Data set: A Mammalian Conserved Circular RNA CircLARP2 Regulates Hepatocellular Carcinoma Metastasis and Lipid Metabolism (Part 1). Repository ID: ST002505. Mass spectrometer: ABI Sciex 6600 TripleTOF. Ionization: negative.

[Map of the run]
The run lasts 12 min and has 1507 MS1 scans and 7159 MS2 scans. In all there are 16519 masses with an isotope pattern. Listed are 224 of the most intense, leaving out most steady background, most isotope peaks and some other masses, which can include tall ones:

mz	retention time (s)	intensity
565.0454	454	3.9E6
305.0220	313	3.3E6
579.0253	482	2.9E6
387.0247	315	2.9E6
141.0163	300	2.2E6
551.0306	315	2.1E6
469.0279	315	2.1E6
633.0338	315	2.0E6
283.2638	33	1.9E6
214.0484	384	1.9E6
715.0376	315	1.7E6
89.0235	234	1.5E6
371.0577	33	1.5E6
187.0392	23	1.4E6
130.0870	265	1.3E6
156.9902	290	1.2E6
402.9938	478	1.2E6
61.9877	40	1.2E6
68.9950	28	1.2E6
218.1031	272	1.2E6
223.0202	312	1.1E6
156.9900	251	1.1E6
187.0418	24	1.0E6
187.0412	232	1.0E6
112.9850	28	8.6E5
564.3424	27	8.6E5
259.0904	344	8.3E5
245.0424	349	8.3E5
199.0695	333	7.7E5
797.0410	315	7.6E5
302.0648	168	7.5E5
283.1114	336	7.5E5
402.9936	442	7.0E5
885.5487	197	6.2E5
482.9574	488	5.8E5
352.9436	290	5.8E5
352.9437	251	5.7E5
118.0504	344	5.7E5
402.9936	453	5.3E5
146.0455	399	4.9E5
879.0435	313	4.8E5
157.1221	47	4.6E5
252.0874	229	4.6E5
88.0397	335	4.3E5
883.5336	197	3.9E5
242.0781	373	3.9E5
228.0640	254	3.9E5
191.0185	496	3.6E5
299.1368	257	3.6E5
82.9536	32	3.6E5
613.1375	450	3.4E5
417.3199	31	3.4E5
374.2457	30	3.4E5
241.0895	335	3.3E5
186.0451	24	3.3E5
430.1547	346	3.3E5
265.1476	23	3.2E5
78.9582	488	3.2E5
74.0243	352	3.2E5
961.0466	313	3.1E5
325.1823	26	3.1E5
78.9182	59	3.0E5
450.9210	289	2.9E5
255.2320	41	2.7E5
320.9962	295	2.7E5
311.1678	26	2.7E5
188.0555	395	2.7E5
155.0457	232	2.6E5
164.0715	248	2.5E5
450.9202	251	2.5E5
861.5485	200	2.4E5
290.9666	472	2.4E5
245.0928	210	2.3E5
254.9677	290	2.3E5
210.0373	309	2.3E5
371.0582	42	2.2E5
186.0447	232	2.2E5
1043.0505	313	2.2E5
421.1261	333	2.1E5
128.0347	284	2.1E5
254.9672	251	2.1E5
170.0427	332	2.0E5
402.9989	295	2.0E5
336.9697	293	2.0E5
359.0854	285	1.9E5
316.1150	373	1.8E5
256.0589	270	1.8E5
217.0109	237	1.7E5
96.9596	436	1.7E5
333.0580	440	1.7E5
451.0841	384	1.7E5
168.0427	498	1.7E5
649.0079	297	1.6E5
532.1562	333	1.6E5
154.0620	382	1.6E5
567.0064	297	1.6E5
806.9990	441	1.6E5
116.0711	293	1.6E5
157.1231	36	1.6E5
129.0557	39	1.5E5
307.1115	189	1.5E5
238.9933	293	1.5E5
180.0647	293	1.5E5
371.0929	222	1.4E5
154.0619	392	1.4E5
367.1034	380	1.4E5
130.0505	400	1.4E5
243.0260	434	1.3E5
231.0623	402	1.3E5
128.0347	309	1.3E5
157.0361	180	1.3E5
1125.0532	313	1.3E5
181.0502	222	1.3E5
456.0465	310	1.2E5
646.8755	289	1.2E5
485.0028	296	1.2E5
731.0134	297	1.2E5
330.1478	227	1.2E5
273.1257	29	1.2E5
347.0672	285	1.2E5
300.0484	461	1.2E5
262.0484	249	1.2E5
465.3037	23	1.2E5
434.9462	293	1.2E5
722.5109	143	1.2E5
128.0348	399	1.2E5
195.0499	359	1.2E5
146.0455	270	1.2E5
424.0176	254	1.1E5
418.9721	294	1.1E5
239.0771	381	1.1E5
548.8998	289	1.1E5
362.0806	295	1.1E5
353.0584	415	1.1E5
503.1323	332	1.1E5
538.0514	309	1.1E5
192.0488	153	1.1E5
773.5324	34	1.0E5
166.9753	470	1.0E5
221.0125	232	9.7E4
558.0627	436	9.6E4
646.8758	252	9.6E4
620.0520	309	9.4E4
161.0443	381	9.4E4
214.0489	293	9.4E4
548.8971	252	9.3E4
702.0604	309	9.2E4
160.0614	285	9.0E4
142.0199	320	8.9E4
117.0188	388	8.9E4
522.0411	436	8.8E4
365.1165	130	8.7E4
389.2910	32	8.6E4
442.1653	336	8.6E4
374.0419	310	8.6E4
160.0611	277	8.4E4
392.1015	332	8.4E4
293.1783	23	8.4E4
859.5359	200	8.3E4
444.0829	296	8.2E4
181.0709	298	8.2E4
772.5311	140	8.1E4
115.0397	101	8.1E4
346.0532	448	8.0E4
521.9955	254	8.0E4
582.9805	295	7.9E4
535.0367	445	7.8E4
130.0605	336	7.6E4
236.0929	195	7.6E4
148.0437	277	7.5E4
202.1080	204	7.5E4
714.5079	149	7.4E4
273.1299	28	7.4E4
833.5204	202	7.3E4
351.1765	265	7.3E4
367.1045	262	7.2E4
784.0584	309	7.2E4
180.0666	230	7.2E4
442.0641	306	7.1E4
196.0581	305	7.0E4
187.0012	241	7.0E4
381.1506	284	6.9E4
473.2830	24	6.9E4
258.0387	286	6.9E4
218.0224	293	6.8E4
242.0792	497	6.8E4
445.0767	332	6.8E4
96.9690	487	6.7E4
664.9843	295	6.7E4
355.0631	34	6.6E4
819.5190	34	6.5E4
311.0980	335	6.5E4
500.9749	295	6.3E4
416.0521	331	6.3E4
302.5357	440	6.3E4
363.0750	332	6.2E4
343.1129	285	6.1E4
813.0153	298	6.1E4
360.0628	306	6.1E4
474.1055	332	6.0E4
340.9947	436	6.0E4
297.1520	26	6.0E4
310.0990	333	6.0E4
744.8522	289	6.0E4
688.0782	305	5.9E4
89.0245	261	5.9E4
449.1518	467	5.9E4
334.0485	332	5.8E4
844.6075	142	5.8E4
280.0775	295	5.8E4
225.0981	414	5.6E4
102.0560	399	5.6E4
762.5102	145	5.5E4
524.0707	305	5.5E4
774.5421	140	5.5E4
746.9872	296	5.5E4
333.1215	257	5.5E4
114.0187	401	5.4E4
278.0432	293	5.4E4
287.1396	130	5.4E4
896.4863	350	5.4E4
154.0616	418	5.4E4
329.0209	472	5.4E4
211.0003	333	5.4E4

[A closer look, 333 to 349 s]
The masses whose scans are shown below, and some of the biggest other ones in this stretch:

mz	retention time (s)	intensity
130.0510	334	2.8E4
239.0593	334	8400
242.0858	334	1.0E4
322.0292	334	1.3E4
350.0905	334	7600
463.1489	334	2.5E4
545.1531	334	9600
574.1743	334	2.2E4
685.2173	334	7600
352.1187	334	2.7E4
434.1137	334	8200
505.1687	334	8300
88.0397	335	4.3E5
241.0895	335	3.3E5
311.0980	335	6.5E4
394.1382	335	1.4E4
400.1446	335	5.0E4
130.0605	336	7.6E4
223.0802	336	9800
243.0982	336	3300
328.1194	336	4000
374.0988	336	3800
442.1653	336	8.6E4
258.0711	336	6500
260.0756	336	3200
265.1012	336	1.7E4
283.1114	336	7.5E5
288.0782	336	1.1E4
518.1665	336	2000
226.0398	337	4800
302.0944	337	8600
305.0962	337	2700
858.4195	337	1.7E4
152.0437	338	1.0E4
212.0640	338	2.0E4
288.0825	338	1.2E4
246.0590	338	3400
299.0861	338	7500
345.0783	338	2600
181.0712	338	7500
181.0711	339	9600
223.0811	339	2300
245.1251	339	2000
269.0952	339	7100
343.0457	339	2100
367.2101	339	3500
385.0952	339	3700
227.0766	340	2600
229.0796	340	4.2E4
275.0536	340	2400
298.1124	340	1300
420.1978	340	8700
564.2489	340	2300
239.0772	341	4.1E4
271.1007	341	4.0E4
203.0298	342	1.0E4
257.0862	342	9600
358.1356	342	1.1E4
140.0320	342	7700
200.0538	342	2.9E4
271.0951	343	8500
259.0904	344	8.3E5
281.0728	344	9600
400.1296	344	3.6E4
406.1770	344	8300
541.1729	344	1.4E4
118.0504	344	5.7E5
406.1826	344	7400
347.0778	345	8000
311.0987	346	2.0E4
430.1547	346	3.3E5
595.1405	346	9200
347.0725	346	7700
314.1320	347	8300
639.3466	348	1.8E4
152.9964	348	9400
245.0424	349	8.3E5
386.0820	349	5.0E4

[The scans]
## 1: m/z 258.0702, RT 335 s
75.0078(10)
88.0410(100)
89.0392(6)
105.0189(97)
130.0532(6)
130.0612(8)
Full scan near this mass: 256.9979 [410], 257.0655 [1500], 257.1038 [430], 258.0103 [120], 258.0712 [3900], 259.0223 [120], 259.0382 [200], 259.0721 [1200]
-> Fragments with one fitting formula: 105.0189 C3H5O4-, 88.0410 C3H6NO2-, 75.0078 C2H3O3-. No formula scored well. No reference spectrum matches.

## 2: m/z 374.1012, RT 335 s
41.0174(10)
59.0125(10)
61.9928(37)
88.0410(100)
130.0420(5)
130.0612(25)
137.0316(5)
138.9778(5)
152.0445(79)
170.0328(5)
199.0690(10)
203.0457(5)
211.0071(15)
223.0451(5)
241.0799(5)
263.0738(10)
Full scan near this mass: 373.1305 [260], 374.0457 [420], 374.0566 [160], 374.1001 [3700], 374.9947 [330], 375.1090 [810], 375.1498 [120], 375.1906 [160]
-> Tentative formulas, best first: C15H18F2N3O4S- 0.54; C14H20N3O7S- 0.19. The first would be C15H19F2N3O4S as [M-H]-. If C15H18F2N3O4S-: fragments: 211.0071 C9H7O4S-, 152.0445 C6H6N3O2-, 130.0612 C4H8N3O2-, 88.0410 C3H6NO2-. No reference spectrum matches.

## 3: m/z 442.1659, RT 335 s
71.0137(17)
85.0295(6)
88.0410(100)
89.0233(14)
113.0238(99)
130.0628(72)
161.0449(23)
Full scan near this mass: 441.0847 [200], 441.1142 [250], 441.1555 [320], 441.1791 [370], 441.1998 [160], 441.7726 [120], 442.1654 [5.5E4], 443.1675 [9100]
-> Fragments with one fitting formula: 89.0233 C3H5O3-, 88.0410 C3H6NO2-, 85.0295 C4H5O2-, 71.0137 C3H3O2-. Tentative formulas, best first: C27H24NO5- 0.50. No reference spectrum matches.

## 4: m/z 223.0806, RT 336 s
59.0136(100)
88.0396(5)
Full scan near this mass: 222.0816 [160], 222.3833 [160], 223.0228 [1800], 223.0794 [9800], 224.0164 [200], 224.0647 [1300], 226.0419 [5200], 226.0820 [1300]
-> Composition C8H15O7-; not identified further. This scan alone may not settle the call. (p = 0.97).
Peak assignments:
m/z 59.0136 C2H3O2- (loss of C6H12O5)
Ranked candidates:
Rhamnose, CC1OC(O)C(O)C(O)C1O as [M+CH3COO]-: 0.17
Mannitol 1-acetate, CC(=O)OCC(O)C(O)C(O)C(O)CO as [M-H]-: 0.04
none of these: 0.79

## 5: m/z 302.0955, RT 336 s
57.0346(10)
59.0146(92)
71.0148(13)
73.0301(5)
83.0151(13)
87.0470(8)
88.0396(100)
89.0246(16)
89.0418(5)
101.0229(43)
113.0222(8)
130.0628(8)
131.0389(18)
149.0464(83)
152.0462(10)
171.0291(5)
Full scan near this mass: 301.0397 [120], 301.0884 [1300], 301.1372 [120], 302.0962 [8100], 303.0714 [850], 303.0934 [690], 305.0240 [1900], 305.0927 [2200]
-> Fragments with one fitting formula: 88.0396 C3H6NO2-, 73.0301 C3H5O2-, 71.0148 C3H3O2-, 59.0146 C2H3O2-, 57.0346 C3H5O-. No formula scored well. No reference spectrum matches.

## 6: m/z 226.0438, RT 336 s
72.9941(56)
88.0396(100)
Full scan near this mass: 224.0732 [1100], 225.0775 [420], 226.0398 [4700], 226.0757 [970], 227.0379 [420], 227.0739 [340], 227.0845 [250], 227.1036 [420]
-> Tentative composition C6H7F3N3O3-. Another ion of the same compound would help confirm this. (p = 0.51).
Peak assignments:
m/z 72.9941 C2HO3- (loss of C4H6F3N3)
m/z 88.0396 C3H6NO2- (loss of C3HF3N2O)

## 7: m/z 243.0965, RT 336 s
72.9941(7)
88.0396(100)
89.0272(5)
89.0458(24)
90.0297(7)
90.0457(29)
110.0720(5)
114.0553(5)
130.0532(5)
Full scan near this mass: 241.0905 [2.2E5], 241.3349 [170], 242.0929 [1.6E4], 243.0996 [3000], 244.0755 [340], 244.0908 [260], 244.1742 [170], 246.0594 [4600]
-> Fragments with one fitting formula: 88.0396 C3H6NO2-, 72.9941 C2HO3-. Tentative formulas, best first: C10H15N2O5- 0.11. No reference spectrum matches.

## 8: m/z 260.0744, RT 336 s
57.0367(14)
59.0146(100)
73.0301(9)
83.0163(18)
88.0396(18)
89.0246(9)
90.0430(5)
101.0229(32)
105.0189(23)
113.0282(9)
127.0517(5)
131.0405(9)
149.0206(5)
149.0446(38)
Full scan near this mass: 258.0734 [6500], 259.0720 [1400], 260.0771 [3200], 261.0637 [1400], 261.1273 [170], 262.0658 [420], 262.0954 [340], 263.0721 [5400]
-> C8H13F3NO5-; most likely C6H13NO3 as [M+CF3COO]-. No structure assigned. Another ion of the same compound would help confirm this. (p = 0.74).
Peak assignments:
m/z 59.0146 C2H3O2-
m/z 73.0301 C3H5O2- (loss of C5H8F3NO3)
m/z 88.0396 C3H6NO2- (loss of C5H7F3O3)
m/z 89.0246 C3H5O3- (loss of C5H8F3NO2)
m/z 105.0189 C3H5O4- (loss of C5H8F3NO)
m/z 149.0206 C6H4F3O-
m/z 149.0446 C5H9O5- (loss of C3H4F3N)

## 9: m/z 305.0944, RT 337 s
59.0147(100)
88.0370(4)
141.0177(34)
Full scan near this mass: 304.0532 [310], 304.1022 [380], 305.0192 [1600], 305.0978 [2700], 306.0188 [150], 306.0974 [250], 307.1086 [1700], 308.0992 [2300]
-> Fragments with one fitting formula: 59.0147 C2H3O2-. Tentative formulas, best first: C15H14FN2O4- 0.29. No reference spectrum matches.

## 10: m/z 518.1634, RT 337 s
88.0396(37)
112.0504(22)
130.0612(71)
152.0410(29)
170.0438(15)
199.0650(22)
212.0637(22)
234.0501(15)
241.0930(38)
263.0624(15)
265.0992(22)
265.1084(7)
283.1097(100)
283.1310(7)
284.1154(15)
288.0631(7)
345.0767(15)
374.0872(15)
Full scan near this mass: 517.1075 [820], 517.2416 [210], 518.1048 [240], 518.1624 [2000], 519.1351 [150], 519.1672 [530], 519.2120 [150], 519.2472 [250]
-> Fragments with one fitting formula: 88.0396 C3H6NO2-. No formula scored well. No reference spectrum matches.

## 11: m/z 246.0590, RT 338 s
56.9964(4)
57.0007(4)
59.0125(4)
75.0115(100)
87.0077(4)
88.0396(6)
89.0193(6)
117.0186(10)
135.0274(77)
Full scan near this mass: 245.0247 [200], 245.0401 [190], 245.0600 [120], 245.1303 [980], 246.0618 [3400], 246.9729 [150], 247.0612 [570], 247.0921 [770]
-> Fragments with one fitting formula: 88.0396 C3H6NO2-. Tentative formulas, best first: C10H13FNO3S- 0.10. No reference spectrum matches.

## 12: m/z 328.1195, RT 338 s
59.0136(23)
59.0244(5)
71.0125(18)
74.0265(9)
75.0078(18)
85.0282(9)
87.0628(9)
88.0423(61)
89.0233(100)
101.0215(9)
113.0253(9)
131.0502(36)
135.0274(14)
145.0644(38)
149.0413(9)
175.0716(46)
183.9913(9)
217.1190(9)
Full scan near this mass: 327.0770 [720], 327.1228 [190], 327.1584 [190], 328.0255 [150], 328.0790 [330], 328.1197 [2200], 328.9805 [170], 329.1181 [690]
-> Fragments with one fitting formula: 113.0253 C5H5O3-, 89.0233 C3H5O3-, 75.0078 C2H3O3-, 71.0125 C3H3O2-, 59.0136 C2H3O2-. No formula scored well. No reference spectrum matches.

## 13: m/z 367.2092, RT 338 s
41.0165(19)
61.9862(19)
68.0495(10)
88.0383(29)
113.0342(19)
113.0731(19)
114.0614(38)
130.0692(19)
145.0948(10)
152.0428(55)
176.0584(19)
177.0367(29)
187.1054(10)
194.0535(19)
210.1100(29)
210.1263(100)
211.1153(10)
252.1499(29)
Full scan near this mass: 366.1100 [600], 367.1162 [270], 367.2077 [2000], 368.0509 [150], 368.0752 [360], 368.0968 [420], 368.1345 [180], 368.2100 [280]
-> Tentative composition C16H27N6O4-. This scan alone may not settle the call. (p = 0.75).
Peak assignments:
m/z 68.0495 C4H6N-
m/z 113.0342 C4H5N2O2-
m/z 113.0731 C5H9N2O-

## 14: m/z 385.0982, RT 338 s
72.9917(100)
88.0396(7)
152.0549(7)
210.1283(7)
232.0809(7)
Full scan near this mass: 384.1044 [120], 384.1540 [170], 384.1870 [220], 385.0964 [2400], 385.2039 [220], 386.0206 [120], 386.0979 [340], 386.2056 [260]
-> Fragments with one fitting formula: 88.0396 C3H6NO2-, 72.9917 C2HO3-. Tentative formulas, best first: C18H17N4O4S- 0.14. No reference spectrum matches.

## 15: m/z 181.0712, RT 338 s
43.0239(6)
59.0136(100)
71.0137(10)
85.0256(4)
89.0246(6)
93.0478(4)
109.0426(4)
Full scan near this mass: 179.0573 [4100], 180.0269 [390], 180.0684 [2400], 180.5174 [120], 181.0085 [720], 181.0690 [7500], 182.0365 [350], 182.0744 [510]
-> [M-H]- of C6H14O6; probably Mannitol, OCC(O)C(O)C(O)C(O)CO or a near isomer. (p = 0.75).
Peak assignments:
m/z 59.0136 C2H3O2- (loss of C4H10O4)
m/z 71.0137 C3H3O2-
m/z 89.0246 C3H5O3- (loss of C3H8O3)

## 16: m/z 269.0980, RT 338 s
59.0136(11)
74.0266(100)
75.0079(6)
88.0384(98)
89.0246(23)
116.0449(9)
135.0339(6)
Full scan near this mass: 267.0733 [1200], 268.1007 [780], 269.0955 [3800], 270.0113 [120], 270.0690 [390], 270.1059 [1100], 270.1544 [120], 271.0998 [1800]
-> Fragments with one fitting formula: 75.0079 C2H3O3-, 59.0136 C2H3O2-. No formula scored well. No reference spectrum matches.

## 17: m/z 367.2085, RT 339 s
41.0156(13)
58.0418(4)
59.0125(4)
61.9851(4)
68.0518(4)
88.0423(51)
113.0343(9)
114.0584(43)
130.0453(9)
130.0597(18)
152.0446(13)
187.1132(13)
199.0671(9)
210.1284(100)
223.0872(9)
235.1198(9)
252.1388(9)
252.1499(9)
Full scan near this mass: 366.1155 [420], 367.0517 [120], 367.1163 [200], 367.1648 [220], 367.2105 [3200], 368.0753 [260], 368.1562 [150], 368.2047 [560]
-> C16H27N6O4-; most likely C16H28N6O4 as [M-H]-. No structure assigned. This scan alone may not settle the call. (p = 0.71).
Peak assignments:
m/z 113.0343 C4H5N2O2-
m/z 223.0872 C14H11N2O-
m/z 235.1198 C11H15N4O2- (loss of C5H12N2O2)
Ranked candidates for C16H28N6O4 [M-H]-:
H-arg-pro-pro-oh sulfate salt, NC(N)=NCCCC(N)C(=O)N1CCCC1C(=O)N1CCCC1C(=O)O: 0.36
Pro-Arg-Pro, N=C(N)NCCCC(NC(=O)C1CCCN1)C(=O)N1CCCC1C(=O)O: 0.07
none of these: 0.57

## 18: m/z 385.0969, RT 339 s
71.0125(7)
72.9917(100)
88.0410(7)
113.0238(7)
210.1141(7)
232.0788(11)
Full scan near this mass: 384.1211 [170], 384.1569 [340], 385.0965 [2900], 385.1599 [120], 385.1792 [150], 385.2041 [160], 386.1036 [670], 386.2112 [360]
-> Fragments with one fitting formula: 88.0410 C3H6NO2-, 72.9917 C2HO3-, 71.0125 C3H3O2-. Tentative formulas, best first: C18H17N4O4S- 0.33. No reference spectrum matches.

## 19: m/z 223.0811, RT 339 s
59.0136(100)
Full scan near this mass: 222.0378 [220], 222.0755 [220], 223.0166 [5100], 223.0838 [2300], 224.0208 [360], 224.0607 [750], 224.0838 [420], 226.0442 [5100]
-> Composition C8H15O7-; not identified further. This scan alone may not settle the call. (p = 0.97) The spectrum may be mixed.
Peak assignments:
m/z 59.0136 C2H3O2- (loss of C6H12O5)
Ranked candidates:
Rhamnose, CC1OC(O)C(O)C(O)C1O as [M+CH3COO]-: 0.17
Mannitol 1-acetate, CC(=O)OCC(O)C(O)C(O)C(O)CO as [M-H]-: 0.04
none of these: 0.79

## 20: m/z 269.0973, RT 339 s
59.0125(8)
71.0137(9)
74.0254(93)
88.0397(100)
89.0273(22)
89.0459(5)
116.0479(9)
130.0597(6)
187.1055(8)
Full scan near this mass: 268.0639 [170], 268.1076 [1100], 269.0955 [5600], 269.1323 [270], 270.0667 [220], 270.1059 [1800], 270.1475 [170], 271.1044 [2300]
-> Fragments with one fitting formula: 88.0397 C3H6NO2-, 74.0254 C2H4NO2-, 71.0137 C3H3O2-, 59.0125 C2H3O2-. No formula scored well. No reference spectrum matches.

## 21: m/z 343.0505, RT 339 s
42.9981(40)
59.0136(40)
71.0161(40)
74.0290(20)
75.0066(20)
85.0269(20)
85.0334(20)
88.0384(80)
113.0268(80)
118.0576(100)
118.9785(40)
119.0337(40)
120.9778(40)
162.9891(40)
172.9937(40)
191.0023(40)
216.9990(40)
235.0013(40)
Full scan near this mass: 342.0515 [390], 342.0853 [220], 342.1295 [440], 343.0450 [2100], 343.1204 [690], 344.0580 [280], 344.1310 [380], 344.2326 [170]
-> Neutral losses: C6H12O6 to 162.9891. Fragments with one fitting formula: 59.0136 C2H3O2-. No formula scored well. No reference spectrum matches.

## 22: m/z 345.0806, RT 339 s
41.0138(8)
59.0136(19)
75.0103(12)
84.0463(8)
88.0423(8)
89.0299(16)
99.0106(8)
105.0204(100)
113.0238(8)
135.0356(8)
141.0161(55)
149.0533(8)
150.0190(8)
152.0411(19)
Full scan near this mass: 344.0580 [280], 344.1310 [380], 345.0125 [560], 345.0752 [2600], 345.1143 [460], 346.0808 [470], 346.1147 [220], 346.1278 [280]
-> Fragments with one fitting formula: 84.0463 C4H6NO-, 59.0136 C2H3O2-. No formula scored well. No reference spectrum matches.

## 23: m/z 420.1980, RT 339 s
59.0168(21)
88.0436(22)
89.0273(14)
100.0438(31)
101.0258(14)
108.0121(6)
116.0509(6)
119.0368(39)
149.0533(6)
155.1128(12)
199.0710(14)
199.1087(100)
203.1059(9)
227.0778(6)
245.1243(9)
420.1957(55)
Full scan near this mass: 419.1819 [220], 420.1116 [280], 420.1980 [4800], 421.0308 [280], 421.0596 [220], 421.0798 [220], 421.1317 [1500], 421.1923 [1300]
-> C17H30N3O9-; most likely C17H31N3O9 as [M-H]-. No structure assigned. (p = 0.91).
Peak assignments:
m/z 116.0509 C8H6N-
m/z 199.0710 C8H11N2O4-
m/z 199.1087 C9H15N2O3-
m/z 203.1059 C13H15O2-
m/z 227.0778 C7H15O8- (loss of C10H15N3O)
m/z 420.1957 C17H30N3O9- precursor
Ranked candidates for C17H31N3O9 [M-H]-:
CC(=O)NC1C(OC(C)C(NC(=O)C(N)C(C)C)C(=O)O)OC(CO)C(O)C1O (in silico): 0.07
CC(=O)NC1C(OC(C)C(N)C(=O)NC(C(=O)O)C(C)C)OC(CO)C(O)C1O (in silico): 0.05
none of these: 0.88

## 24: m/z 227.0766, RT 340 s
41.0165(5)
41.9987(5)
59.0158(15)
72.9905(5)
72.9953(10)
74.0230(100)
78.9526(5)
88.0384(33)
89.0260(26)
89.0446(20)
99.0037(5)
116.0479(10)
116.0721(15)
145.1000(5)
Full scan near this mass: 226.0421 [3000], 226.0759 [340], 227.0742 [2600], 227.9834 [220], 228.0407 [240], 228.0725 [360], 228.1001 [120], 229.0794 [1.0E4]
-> Composition C7H15O8-; not identified further. Another ion of the same compound would help confirm this. Much of the strong signal is not assigned to this ion.

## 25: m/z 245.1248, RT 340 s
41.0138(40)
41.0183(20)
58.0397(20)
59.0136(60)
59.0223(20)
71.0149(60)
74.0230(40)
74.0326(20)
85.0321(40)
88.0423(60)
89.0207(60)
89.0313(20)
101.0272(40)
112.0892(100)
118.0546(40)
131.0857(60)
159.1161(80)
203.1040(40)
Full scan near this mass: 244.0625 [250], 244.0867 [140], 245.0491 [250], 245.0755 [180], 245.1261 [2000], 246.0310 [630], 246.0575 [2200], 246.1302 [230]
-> C9H17N4O4-; most likely C9H18N4O4 as [M-H]-. No structure assigned. (p = 0.72). Class: Carboxylic acids and derivatives. This scan alone may not settle the call.
Peak assignments:
m/z 59.0136 C2H3O2- (loss of C7H14N4O2)
m/z 71.0149 C3H3O2- (loss of C6H14N4O2)
m/z 203.1040 C8H15N2O4- (loss of CH2N2)

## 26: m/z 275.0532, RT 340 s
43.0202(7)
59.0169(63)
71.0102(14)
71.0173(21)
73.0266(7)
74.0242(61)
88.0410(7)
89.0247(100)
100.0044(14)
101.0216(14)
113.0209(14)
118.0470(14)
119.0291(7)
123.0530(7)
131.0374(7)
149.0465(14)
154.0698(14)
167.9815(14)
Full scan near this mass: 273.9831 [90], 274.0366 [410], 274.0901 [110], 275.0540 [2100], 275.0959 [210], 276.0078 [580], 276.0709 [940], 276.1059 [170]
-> Composition C8H16ClO8-; not identified further. Another ion of the same compound would help confirm this. Much of the strong signal is not assigned to this ion.

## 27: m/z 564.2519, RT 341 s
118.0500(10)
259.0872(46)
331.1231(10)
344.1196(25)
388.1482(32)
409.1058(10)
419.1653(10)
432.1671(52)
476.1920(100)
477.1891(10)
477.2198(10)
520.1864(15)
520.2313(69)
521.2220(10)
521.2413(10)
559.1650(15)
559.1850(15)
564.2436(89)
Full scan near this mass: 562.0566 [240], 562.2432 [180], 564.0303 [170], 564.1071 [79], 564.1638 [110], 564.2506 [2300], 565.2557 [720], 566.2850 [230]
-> Neutral losses: HNCO to 521.2413. Fragments with one fitting formula: 118.0500 C4H8NO3-. No formula scored well. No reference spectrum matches.

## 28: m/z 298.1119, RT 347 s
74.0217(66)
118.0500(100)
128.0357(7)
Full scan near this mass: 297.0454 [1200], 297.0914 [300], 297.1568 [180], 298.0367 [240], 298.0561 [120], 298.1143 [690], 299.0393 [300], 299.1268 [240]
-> C10H20NO9-; most likely C9H19NO7 as [M+HCOO]-. No structure assigned. (p = 0.72).
Peak assignments:
m/z 118.0500 C4H8NO3- (loss of C6H12O6)
m/z 128.0357 C5H6NO3-
Ranked candidates for C9H19NO7 [M+HCOO]-:
CC(O)C(N)C(=O)OCC(O)C(O)C(O)CO (in silico): 0.16
none of these: 0.84

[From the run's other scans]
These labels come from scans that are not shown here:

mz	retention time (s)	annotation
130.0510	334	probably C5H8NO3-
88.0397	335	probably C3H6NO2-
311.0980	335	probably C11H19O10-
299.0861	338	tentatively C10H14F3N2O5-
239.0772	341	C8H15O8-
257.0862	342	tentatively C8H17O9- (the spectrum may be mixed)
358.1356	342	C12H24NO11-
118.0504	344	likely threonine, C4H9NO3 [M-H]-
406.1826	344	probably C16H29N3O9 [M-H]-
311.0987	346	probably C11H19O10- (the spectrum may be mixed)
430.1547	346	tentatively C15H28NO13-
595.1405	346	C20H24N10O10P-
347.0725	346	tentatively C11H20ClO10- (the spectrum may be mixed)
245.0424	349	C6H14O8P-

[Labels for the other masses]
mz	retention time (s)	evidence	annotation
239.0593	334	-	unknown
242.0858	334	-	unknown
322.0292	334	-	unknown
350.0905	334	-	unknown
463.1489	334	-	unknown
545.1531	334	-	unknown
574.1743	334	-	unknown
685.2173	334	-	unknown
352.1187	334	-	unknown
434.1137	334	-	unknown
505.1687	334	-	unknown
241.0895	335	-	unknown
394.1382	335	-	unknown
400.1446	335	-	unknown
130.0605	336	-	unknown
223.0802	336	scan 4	probably C8H15O7-
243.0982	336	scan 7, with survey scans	probably an isotope peak of 241.0895
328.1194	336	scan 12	unknown
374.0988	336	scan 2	unknown
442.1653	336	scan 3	unknown
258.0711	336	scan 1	unknown
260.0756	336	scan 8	probably C6H13NO3 [M+CF3COO]-
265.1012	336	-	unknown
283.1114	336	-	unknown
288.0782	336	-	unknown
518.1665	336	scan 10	unknown
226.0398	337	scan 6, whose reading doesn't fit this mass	unknown
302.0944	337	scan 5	unknown
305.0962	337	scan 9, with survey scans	probably an isotope peak of 302.0944
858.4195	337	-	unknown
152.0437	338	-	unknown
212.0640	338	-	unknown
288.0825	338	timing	probably [M+Cl]- of the molecule that gives 298.1124 (C9H19NO7)
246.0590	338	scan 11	unknown
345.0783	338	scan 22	unknown
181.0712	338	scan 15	likely Mannitol or an isomer, C6H14O6 [M-H]-
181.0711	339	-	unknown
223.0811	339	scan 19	probably C8H15O7- (the spectrum may be mixed)
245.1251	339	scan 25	probably C9H18N4O4 [M-H]-
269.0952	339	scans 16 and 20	unknown
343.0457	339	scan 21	unknown
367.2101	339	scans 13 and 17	probably C16H28N6O4 [M-H]-
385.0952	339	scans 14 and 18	unknown
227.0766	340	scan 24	probably C7H15O8- (the spectrum may be mixed)
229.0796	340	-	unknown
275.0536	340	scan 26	probably C8H16ClO8- (the spectrum may be mixed)
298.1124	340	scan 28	probably C9H19NO7 [M+HCOO]-
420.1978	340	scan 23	probably C17H31N3O9 [M-H]-
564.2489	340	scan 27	unknown
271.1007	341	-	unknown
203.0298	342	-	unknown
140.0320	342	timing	probably [M+Na-2H]- of the molecule that gives 118.0504 (likely threonine)
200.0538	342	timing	probably [M-H+CH3COONa]- of the molecule that gives 118.0504 (likely threonine)
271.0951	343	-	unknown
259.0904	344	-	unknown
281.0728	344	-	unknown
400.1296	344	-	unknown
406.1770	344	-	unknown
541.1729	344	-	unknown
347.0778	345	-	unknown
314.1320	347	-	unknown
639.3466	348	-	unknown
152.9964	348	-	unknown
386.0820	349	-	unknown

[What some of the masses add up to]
- At 340 s, 2 masses probably come from one molecule, C9H19NO7: 298.1124 [M+HCOO]- and 288.0825 [M+Cl]-.
- At 344 s, 3 masses probably come from one molecule, likely threonine (C4H9NO3): 118.0504 [M-H]-, 140.0320 [M+Na-2H]- and 200.0538 [M-H+CH3COONa]-.